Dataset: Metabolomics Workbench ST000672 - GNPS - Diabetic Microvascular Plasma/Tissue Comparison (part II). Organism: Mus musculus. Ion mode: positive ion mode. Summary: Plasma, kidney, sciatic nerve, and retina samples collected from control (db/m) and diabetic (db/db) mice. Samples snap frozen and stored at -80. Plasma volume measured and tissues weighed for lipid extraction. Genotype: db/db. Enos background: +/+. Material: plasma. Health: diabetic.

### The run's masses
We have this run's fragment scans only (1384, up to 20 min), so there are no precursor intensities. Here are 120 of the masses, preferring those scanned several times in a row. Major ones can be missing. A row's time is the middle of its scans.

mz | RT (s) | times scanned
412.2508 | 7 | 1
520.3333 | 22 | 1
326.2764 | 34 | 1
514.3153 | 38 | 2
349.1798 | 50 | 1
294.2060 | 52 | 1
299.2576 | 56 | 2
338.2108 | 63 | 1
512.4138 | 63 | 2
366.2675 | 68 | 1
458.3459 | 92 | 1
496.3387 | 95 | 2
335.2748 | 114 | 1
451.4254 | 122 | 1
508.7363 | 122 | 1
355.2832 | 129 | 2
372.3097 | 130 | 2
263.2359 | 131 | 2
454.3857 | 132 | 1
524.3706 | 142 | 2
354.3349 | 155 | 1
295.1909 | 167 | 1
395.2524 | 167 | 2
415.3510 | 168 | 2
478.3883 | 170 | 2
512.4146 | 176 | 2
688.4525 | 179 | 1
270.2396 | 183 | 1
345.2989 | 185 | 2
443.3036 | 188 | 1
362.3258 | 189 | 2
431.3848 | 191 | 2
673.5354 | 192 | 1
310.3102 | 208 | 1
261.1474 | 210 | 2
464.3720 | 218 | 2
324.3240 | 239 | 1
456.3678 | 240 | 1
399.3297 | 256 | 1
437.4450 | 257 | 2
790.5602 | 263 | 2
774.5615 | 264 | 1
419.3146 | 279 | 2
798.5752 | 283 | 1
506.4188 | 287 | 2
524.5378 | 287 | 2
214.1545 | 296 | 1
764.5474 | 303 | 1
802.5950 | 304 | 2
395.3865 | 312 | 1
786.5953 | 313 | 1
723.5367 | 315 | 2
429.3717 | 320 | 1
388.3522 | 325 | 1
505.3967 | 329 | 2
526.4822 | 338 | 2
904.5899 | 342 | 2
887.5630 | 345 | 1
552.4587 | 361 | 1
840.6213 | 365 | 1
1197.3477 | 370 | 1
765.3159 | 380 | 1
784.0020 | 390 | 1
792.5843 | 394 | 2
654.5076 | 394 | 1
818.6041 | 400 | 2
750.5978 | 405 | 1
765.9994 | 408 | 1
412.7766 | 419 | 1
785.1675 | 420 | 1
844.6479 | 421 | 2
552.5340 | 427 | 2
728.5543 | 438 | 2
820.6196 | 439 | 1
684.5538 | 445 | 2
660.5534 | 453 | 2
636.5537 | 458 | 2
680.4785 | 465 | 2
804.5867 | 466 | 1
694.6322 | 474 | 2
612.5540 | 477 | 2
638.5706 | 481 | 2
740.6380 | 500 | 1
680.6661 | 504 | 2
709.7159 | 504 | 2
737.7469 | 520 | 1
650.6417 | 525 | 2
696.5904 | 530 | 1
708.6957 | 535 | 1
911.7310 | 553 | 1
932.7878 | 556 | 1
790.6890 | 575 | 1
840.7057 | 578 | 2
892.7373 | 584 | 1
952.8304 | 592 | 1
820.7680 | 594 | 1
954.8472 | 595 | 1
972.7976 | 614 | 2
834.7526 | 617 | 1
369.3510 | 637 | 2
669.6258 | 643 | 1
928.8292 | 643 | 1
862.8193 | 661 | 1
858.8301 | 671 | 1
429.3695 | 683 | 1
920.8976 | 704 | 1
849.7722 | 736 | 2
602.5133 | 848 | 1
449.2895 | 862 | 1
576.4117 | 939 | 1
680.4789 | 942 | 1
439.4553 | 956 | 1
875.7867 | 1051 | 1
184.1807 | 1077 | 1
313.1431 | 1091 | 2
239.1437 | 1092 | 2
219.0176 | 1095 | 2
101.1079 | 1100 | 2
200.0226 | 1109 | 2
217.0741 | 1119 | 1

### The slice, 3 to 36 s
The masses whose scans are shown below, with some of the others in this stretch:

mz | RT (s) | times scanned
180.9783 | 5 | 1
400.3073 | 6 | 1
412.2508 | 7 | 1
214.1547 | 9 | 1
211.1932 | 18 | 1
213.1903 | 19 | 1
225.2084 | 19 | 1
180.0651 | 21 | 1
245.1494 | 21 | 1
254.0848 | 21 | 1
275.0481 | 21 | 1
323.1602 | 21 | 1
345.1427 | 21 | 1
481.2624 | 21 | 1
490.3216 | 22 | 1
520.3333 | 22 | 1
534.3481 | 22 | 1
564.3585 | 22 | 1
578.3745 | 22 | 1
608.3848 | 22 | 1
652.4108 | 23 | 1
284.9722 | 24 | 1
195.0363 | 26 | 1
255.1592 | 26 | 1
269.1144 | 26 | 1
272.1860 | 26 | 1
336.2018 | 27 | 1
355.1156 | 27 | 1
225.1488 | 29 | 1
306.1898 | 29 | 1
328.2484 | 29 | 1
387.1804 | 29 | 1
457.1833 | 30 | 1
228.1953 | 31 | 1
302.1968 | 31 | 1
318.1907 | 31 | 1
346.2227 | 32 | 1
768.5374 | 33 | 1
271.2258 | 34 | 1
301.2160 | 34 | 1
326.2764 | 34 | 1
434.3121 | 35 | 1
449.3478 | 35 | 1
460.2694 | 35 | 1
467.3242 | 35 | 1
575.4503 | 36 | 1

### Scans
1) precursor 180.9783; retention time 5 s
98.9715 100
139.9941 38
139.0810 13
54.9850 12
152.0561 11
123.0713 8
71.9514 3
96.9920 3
Reads as inorganic or metal-containing ion. This scan alone may not settle the call. Estimated probability 0.75.

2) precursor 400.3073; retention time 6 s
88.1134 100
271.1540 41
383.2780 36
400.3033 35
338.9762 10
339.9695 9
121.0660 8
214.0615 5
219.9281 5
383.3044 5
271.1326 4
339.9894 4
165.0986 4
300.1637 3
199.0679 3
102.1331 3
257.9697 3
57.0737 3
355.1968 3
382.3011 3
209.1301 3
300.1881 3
Tentative composition C22H42NO5+.

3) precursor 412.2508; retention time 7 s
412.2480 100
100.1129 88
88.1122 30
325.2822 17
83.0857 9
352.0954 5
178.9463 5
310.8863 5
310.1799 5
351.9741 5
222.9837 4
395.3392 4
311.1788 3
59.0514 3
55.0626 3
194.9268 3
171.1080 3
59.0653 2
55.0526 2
Fragments with one fitting formula: 100.1129 C6H14N+, 88.1122 C5H14N+, 83.0857 C6H11+. Candidate ion formulas, none certain: C22H38NO4S+ 0.32. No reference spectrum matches.

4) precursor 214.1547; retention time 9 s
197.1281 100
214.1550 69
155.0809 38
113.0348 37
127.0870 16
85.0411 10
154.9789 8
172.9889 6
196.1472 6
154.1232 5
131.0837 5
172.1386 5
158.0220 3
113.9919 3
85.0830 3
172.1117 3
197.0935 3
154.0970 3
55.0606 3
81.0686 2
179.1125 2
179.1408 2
Tentative composition C10H20N3O2+. Estimated probability 0.74.
Peak formulas, by exact mass: 214.1550 C10H20N3O2+ precursor; 197.1281 C10H17N2O2+; 155.0809 C7H11N2O2+; 154.1232 C9H16NO+; 127.0870 C6H11N2O+; 113.0348 C4H5N2O2+

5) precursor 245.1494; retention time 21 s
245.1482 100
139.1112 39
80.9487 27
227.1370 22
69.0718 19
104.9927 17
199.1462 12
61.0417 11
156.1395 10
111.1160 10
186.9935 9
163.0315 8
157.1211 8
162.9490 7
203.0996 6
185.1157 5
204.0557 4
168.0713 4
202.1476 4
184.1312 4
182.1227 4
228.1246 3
The ion is C11H21N2O4+. This scan alone may not settle the call.

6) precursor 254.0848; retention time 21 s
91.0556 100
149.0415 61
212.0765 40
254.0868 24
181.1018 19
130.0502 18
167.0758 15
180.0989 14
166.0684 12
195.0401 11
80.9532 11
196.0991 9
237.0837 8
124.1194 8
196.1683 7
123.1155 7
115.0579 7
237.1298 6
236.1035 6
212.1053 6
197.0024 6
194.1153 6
Tentative composition C12H16NO3S+. This scan alone may not settle the call.

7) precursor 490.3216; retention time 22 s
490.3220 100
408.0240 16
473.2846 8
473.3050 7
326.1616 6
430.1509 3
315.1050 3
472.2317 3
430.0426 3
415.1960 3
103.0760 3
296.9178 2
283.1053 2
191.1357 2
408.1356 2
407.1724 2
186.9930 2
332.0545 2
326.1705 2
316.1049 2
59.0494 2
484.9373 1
The ion is C21H48NO11+. This scan alone may not settle the call.

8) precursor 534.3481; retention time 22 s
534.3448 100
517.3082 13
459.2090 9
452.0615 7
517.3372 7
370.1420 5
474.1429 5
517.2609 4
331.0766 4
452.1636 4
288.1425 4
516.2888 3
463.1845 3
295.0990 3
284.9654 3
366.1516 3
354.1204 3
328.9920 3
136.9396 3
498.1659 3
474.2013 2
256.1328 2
The ion is C23H52NO12+. This scan alone may not settle the call.

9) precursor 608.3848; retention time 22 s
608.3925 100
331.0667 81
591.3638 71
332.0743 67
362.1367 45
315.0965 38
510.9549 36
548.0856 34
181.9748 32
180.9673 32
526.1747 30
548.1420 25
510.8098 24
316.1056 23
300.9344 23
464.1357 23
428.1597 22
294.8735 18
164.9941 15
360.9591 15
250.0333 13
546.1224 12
The ion is C26H58NO14+. This scan alone may not settle the call.

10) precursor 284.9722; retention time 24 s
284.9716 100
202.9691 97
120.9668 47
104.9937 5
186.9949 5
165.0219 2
Reads as inorganic or metal-containing ion. Estimated probability 0.80.

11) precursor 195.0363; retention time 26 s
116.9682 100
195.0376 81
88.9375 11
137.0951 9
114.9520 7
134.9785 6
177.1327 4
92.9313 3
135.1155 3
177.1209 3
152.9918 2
Reads as inorganic or metal-containing ion. Estimated probability 0.80.

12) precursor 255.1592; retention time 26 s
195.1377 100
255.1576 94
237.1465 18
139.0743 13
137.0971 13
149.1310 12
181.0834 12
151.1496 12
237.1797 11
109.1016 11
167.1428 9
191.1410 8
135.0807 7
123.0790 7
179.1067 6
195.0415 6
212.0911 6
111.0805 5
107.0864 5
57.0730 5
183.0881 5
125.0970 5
Ion C14H23O4+, likely [M+H]+ of C14H22O4; structure open. This scan alone may not settle the call. Estimated probability 0.85.
Peak formulas, by exact mass: 255.1576 C14H23O4+ precursor; 195.1377 C12H19O2+; 179.1067 C11H15O2+; 167.1428 C11H19O+; 139.0743 C8H11O2+; 137.0971 C9H13O+; 135.0807 C9H11O+; 125.0970 C8H13O+; 111.0805 C7H11O+; 109.1016 C8H13+; 107.0864 C8H11+

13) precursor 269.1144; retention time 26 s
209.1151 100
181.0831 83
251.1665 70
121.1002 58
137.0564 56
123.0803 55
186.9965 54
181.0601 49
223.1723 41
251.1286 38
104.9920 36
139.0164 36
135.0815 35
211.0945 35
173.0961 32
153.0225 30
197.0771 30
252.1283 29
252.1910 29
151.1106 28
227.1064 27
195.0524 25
Fragments with one fitting formula: 135.0815 C9H11O+. No formula scored well. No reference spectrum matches.

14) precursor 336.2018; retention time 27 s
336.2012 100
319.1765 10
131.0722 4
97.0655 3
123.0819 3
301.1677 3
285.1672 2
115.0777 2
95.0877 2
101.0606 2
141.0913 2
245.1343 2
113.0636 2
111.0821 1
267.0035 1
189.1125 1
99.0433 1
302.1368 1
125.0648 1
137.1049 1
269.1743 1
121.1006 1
Precursor loses NH3 to 319.1765. Candidate ion formulas, none certain: C15H30NO7+ 0.64. If right, neutral C15H26O7, [M+NH4]+. Assuming C15H30NO7+: peaks explained: 319.1765 C15H27O7+, 189.1125 C9H17O4+, 141.0913 C8H13O2+, 121.1006 C9H13+, 101.0606 C5H9O2+, 99.0433 C5H7O2+, 97.0655 C6H9O+. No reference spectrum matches.

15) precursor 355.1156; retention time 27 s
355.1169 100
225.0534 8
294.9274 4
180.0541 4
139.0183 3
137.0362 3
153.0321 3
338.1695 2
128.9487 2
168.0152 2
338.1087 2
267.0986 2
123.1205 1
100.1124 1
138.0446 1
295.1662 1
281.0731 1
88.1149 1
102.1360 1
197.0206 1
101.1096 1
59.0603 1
Fragments with one fitting formula: 100.1124 C6H14N+, 59.0603 C2H7N2+. No formula scored well. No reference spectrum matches.

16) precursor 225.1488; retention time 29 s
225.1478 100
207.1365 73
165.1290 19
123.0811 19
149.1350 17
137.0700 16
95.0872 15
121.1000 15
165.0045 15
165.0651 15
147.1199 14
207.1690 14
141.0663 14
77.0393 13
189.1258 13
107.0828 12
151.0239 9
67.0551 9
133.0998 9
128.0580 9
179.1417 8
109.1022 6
Precursor loses C2H4O2 to 165.1290. Fragments with one fitting formula: 123.0811 C8H11O+, 109.1022 C8H13+, 77.0393 C6H5+, 67.0551 C5H7+. No formula scored well. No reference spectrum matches.

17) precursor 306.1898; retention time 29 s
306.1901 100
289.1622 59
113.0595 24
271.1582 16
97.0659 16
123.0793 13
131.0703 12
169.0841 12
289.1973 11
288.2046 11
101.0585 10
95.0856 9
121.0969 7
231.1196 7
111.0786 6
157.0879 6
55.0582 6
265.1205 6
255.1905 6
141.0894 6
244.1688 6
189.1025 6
Tentative composition C14H28NO6+. This spectrum alone may not be enough to confirm it.

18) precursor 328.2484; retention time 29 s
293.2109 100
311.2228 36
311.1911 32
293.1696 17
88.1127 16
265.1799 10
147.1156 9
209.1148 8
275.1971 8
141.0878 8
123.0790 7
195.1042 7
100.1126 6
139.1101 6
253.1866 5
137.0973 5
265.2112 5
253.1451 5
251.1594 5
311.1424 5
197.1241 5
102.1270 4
Tentative composition C18H34NO4+. Estimated probability 0.85.
Candidates for C18H30O4 [M+NH4]+, with the chance of each: 0.08 Plymuthipyranone B, CCCCCCCCCC1CC(=O)C(=C(O)CCC)C(=O)O1; 0.05 6-pentyl-5,15-dioxabicyclo[10.2.1]pentadecane-4,14-dione, CCCCCC1CCCCCC2CC(=O)C(CCC(=O)O1)O2; 0.03 5-hydroxy-2-(1-hydroxydodecylidene)cyclohexane-1,3-dione, CCCCCCCCCCCC(O)=C1C(=O)CC(O)CC1=O; 0.84 other
Peak formulas, by exact mass: 311.2228 C18H31O4+; 293.2109 C18H29O3+; 265.1799 C16H25O3+; 137.0973 C9H13O+

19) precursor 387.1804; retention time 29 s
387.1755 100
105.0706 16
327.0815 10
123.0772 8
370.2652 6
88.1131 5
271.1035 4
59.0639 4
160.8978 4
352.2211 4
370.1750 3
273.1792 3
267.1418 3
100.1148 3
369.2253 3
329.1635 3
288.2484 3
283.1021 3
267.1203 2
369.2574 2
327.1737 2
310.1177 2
Fragments with one fitting formula: 105.0706 C8H9+, 88.1131 C5H14N+. No formula scored well. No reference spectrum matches.

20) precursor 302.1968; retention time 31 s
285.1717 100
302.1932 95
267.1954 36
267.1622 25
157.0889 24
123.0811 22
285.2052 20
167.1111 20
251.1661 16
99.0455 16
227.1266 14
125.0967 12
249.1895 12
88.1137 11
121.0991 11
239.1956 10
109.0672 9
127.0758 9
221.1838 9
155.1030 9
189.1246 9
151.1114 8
Precursor loses NH3 to 285.1717. Fragments with one fitting formula: 125.0967 C8H13O+, 123.0811 C8H11O+. No formula scored well. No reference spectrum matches.

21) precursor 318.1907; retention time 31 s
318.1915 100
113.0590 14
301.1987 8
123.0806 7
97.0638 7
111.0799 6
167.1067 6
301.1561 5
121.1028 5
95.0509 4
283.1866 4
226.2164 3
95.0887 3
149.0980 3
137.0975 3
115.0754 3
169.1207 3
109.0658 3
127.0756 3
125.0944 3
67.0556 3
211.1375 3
Tentative composition C15H28NO6+. This spectrum alone may not be enough to confirm it.

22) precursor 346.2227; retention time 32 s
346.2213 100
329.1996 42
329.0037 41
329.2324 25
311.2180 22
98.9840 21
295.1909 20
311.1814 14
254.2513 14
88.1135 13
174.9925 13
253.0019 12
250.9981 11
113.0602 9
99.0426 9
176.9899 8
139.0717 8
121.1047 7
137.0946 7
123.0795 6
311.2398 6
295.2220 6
Tentative composition C17H32NO6+. This spectrum alone may not be enough to confirm it.

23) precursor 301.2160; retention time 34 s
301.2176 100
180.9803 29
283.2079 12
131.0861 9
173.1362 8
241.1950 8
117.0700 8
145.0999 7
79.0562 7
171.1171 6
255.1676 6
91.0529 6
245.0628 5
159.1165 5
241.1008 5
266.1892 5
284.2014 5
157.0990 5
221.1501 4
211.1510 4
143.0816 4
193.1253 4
The ion is C20H29O2+.

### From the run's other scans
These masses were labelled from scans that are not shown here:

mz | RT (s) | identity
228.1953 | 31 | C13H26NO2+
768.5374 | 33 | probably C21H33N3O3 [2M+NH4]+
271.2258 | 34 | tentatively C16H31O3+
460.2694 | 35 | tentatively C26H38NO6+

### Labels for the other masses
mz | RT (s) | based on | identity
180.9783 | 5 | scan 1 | probably an inorganic or metal-containing ion
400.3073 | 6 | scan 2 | tentatively C22H42NO5+
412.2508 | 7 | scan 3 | not assigned
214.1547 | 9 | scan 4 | tentatively C10H20N3O2+
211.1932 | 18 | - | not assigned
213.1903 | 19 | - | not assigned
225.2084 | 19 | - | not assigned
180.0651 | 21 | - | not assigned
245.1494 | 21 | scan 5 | probably C11H21N2O4+
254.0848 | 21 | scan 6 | tentatively C12H16NO3S+
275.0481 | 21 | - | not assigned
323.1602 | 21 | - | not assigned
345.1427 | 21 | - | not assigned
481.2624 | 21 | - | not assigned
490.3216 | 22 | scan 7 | probably C21H48NO11+
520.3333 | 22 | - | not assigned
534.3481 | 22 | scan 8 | probably C23H52NO12+
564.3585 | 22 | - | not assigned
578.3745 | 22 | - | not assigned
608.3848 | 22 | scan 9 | probably C26H58NO14+
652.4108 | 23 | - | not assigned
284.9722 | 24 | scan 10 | probably an inorganic or metal-containing ion
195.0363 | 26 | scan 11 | probably an inorganic or metal-containing ion
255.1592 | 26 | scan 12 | probably C14H22O4 [M+H]+
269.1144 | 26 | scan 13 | not assigned
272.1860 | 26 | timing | probably [M+NH4]+ of the molecule that gives 255.1592 (C14H22O4)
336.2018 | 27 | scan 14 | not assigned
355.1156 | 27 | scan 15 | not assigned
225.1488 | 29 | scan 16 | not assigned
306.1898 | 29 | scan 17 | tentatively C14H28NO6+
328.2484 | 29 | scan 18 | tentatively C18H34NO4+
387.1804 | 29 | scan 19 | not assigned
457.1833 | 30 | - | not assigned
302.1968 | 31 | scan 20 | not assigned
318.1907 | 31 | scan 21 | tentatively C15H28NO6+
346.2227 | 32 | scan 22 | tentatively C17H32NO6+
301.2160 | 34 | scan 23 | probably C20H29O2+
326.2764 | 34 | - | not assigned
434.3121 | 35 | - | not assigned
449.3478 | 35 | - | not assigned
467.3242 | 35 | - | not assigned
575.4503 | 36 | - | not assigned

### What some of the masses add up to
- At 26 s, 2 masses probably come from one molecule, C14H22O4: 255.1592 [M+H]+ and 272.1860 [M+NH4]+.